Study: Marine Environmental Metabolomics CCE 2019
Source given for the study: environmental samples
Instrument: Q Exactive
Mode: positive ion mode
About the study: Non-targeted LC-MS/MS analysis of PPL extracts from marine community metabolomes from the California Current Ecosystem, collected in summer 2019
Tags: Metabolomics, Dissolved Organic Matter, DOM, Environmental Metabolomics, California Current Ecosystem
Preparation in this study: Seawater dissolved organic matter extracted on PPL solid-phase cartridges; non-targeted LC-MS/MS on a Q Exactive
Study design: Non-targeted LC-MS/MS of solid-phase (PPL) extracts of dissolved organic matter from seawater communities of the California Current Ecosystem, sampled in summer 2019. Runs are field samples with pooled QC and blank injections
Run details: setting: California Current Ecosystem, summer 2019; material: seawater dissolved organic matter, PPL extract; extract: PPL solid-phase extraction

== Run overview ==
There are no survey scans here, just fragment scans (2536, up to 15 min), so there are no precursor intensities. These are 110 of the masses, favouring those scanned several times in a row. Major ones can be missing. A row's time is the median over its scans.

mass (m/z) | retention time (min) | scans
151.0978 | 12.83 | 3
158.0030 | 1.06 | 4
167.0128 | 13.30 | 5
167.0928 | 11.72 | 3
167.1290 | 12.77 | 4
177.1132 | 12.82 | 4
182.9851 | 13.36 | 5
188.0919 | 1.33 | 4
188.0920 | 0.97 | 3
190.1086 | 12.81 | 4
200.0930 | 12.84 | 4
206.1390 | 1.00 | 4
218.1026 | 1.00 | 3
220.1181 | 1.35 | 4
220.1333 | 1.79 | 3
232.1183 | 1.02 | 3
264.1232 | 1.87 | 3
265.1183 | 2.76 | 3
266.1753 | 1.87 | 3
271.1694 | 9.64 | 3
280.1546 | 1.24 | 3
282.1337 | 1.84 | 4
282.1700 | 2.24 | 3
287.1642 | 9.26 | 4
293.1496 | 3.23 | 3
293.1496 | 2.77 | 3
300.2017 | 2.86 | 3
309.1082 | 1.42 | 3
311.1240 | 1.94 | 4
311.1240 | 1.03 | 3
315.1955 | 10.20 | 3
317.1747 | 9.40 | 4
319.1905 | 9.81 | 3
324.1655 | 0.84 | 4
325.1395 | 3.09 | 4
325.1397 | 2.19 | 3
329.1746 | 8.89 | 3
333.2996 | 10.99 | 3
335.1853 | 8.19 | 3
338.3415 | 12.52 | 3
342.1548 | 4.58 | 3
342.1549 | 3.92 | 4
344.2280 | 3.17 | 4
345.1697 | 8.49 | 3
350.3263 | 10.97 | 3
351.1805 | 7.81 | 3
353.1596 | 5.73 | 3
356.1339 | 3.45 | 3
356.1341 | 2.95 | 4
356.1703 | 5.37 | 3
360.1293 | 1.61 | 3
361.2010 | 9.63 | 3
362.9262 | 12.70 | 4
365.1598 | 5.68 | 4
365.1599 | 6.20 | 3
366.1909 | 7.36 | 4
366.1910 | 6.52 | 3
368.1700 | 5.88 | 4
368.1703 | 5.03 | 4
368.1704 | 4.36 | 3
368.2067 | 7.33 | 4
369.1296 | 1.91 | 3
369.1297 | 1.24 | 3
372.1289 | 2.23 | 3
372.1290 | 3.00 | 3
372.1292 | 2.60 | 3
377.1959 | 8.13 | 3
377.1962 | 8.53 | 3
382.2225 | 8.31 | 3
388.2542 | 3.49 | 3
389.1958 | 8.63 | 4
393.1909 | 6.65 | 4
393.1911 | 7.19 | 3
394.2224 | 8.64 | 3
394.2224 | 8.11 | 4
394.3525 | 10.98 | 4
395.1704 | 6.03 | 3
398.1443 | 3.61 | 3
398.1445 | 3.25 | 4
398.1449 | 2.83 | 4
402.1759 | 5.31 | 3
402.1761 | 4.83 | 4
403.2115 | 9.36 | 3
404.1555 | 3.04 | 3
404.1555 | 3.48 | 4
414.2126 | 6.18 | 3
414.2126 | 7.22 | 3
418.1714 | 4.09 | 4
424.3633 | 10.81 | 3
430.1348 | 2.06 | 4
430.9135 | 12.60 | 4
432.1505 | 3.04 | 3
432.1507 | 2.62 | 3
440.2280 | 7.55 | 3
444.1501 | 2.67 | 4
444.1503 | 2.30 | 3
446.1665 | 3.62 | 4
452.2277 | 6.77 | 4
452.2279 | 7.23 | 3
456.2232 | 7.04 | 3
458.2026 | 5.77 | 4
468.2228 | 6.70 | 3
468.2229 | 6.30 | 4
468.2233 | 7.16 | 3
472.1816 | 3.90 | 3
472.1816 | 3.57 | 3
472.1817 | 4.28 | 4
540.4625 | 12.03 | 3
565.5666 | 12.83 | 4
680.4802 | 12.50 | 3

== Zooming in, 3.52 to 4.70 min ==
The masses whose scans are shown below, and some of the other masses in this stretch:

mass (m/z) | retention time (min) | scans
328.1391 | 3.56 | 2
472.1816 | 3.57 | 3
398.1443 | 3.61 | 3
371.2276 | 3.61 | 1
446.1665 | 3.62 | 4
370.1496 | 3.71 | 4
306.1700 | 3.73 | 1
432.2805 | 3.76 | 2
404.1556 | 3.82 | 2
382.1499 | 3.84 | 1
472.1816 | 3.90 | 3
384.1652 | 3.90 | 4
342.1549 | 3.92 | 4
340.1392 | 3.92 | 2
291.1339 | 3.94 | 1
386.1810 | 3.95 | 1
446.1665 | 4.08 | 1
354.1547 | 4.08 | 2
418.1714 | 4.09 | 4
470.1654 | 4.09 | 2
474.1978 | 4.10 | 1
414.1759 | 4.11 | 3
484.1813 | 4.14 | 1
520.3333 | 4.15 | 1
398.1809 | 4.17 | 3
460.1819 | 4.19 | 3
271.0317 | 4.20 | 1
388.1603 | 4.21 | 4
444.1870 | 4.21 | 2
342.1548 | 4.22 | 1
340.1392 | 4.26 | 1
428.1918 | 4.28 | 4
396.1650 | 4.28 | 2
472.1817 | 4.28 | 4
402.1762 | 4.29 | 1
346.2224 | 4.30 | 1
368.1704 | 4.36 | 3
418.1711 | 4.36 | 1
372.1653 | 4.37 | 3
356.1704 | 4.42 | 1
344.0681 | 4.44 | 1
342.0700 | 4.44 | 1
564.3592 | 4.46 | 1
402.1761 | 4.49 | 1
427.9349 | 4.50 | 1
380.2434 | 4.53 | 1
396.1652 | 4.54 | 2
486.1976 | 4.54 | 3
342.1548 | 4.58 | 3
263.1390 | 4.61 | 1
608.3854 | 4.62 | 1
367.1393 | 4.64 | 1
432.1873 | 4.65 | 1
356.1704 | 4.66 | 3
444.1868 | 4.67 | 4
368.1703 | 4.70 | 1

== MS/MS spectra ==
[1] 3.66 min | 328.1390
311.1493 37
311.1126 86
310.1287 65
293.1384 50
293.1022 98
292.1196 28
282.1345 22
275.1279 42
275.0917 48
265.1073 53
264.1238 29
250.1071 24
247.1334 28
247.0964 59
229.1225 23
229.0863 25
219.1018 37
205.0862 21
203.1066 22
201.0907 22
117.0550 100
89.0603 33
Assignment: The ion is C15H22NO7+.

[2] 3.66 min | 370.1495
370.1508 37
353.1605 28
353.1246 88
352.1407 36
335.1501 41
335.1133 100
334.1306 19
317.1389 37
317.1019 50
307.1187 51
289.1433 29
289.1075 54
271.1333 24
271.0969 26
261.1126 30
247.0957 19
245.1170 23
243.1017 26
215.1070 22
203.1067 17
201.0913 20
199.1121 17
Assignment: The ion is C17H24NO8+.

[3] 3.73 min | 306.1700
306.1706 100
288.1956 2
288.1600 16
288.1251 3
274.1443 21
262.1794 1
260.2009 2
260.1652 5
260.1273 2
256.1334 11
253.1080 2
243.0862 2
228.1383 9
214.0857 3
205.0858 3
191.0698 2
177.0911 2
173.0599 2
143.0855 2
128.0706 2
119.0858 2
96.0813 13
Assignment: C17H24NO4+; most likely C17H23NO4 as [M+H]+. No structure assigned.

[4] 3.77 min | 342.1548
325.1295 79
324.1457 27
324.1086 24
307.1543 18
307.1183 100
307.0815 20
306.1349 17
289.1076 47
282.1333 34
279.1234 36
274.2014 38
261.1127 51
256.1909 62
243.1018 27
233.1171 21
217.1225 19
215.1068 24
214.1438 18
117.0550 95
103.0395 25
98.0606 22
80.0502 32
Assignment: The ion is C16H24NO7+.

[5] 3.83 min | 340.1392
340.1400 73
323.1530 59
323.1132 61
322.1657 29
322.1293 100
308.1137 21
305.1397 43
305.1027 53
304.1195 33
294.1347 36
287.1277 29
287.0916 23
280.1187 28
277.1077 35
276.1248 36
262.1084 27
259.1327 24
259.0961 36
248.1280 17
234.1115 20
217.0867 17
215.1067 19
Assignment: The ion is C16H22NO7+.

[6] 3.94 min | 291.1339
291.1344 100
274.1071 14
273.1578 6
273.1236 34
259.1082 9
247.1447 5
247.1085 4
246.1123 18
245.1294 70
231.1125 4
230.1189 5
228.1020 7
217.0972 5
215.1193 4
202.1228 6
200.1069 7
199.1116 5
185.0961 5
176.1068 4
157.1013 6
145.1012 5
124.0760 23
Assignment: The ion is C15H19N2O4+.

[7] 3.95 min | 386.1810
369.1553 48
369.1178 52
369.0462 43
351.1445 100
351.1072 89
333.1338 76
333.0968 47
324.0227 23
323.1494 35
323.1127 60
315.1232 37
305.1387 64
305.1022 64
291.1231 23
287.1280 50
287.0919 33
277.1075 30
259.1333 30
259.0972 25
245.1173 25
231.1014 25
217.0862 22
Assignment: C18H28NO8+; most likely C18H24O8 as [M+NH4]+. No structure assigned.

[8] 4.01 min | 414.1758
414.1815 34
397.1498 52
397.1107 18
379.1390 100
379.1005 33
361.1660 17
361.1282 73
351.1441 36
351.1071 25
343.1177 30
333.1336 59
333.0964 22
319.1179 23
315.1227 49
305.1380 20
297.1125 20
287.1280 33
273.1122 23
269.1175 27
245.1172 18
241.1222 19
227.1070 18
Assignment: C19H28NO9+; most likely C19H24O9 as [M+NH4]+. No structure assigned.

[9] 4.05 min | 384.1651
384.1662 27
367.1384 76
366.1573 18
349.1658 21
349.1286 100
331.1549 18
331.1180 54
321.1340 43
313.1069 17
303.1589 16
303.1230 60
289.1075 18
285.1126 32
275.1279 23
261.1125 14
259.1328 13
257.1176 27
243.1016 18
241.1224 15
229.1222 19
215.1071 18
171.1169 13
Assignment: C18H26NO8+; most likely C18H22O8 as [M+NH4]+. No structure assigned.

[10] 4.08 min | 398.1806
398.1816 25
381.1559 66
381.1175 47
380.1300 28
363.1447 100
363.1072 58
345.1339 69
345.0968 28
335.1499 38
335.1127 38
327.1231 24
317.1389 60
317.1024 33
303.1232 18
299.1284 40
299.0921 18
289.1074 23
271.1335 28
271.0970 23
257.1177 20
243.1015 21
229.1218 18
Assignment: C19H28NO8+; most likely C19H24O8 as [M+NH4]+. No structure assigned.

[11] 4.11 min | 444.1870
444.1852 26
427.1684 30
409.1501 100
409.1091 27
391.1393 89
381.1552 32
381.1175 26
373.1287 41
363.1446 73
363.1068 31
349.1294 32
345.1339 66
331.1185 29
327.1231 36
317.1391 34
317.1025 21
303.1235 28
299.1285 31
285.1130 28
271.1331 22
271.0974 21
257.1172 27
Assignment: C20H30NO10+; most likely C20H26O10 as [M+NH4]+. No structure assigned.

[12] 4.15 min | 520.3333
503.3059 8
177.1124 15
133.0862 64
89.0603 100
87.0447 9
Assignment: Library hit: undecaethylene glycol; C22H46O12; [M+NH4]+; C(CO)OCCOCCOCCOCCOCCOCCOCCOCCOCCOCCO.

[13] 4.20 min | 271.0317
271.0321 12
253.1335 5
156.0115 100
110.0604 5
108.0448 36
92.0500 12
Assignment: C9H10N4O2S2, [M+H]+: sulfamethizole or an isomer (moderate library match). Cc1nnc(NS(=O)(=O)c2ccc(N)cc2)s1

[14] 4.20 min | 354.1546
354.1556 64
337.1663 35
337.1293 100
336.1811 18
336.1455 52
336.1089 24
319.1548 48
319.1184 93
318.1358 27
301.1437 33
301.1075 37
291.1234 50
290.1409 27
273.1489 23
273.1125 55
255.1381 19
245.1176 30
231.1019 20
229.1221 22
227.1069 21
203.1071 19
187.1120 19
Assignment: The ion is C17H24NO7+.

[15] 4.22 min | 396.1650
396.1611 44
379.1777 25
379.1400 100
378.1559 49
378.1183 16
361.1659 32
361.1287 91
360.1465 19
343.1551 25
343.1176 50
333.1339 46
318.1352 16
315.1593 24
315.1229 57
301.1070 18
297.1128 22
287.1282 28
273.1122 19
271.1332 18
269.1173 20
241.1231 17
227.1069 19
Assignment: The ion is C19H26NO8+.

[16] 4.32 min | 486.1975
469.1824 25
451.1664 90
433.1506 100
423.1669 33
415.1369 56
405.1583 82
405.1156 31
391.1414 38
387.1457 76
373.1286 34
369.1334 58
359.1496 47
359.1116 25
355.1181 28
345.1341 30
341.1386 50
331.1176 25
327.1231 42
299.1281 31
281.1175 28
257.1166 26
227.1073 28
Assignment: C22H32NO11+; most likely C22H28O11 as [M+NH4]+. No structure assigned.

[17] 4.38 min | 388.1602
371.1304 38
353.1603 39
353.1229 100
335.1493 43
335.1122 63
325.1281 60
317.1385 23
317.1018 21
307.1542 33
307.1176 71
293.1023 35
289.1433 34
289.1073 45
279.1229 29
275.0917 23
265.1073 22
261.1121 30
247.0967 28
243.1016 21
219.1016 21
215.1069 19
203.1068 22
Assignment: C17H26NO9+; most likely C17H22O9 as [M+NH4]+. No structure assigned.

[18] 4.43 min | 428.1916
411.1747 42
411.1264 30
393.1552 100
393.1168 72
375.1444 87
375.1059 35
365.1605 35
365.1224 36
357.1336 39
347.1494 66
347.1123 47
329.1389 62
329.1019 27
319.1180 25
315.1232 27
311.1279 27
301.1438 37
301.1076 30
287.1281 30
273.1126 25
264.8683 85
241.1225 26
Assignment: C20H30NO9+; most likely C20H26O9 as [M+NH4]+. No structure assigned.

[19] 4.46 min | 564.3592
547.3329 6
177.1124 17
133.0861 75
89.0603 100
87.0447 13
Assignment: [M+NH4]+ of C24H50O13. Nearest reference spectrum dodecaethylene glycol, OCCOCCOCCOCCOCCOCCOCCOCCOCCOCCOCCOCCO; the fit is partial, so an isomer is as likely.

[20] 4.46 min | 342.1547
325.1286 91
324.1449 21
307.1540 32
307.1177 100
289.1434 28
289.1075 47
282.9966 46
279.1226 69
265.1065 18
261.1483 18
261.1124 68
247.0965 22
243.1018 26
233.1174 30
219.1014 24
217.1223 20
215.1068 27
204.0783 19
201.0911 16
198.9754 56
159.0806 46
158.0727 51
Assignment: The ion is C16H24NO7+.

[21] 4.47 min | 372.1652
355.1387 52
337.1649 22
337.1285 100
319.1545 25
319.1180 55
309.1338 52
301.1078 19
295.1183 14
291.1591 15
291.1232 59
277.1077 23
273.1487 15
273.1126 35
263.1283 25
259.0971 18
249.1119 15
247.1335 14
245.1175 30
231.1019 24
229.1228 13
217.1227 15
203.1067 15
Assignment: C17H26NO8+; most likely C17H22O8 as [M+NH4]+. No structure assigned.

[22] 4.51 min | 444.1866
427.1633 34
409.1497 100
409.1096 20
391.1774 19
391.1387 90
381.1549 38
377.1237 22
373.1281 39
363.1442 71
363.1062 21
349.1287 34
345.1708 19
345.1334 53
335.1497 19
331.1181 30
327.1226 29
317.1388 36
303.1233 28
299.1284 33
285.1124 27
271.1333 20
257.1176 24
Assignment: C20H30NO10+; most likely C20H26O10 as [M+NH4]+. No structure assigned.

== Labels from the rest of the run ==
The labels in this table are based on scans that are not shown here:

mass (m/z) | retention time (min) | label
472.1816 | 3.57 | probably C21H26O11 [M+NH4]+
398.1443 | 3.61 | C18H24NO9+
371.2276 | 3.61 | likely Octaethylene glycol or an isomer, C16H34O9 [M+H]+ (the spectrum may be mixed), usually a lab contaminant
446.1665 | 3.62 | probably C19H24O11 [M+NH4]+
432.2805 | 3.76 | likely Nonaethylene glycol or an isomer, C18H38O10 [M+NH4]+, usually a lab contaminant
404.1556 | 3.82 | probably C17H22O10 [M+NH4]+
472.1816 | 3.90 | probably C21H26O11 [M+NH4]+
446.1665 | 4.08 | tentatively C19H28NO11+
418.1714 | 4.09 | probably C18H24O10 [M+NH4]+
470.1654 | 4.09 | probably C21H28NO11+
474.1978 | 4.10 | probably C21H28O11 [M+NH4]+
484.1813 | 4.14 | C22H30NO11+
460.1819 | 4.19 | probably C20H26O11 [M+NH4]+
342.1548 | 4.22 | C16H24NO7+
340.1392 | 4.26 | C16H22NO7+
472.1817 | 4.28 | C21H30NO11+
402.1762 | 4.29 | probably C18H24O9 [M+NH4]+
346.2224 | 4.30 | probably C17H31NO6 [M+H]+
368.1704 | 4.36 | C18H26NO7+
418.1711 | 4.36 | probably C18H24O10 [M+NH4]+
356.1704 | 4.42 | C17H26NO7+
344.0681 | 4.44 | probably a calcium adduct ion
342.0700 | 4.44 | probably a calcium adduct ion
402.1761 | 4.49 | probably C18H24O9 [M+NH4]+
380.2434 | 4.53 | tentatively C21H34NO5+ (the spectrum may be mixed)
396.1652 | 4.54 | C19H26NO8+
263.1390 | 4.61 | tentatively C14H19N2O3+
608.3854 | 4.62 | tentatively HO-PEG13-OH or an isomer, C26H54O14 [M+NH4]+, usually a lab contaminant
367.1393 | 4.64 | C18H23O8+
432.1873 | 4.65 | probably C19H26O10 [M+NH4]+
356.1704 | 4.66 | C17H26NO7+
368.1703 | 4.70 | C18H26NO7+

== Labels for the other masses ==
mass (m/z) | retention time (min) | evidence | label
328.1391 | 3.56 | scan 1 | C15H22NO7+
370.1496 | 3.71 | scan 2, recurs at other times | C17H24NO8+ (perhaps background, or a peak's tail)
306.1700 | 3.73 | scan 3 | probably C17H23NO4 [M+H]+
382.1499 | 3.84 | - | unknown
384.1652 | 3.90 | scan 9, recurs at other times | probably C18H22O8 [M+NH4]+ (perhaps background, or a peak's tail)
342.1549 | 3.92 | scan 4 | C16H24NO7+
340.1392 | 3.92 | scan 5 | C16H22NO7+
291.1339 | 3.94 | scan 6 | C15H19N2O4+
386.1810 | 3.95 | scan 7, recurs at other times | probably C18H24O8 [M+NH4]+ (perhaps background, or a peak's tail)
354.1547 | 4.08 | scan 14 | C17H24NO7+
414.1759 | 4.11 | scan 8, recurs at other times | probably C19H24O9 [M+NH4]+ (perhaps background, or a peak's tail)
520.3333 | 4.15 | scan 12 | putatively undecaethylene glycol, C22H46O12 [M+NH4]+, usually a lab contaminant
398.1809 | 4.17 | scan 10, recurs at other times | probably C19H24O8 [M+NH4]+ (perhaps background, or a peak's tail)
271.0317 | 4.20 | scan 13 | tentatively sulfamethizole or an isomer, C9H10N4O2S2 [M+H]+, often an added standard
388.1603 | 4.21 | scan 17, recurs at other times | probably C17H22O9 [M+NH4]+ (perhaps background, or a peak's tail)
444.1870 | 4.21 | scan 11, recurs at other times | probably C20H26O10 [M+NH4]+ (perhaps background, or a peak's tail)
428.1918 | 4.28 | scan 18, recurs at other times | probably C20H26O9 [M+NH4]+ (perhaps background, or a peak's tail)
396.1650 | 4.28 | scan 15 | C19H26NO8+
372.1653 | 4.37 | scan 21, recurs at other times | probably C17H22O8 [M+NH4]+ (perhaps background, or a peak's tail)
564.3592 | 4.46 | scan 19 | tentatively dodecaethylene glycol or an isomer, C24H50O13 [M+NH4]+, usually a lab contaminant
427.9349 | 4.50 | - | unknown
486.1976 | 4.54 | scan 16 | probably C22H28O11 [M+NH4]+
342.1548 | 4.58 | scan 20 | C16H24NO7+
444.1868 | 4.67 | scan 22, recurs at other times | probably C20H26O10 [M+NH4]+ (perhaps background, or a peak's tail)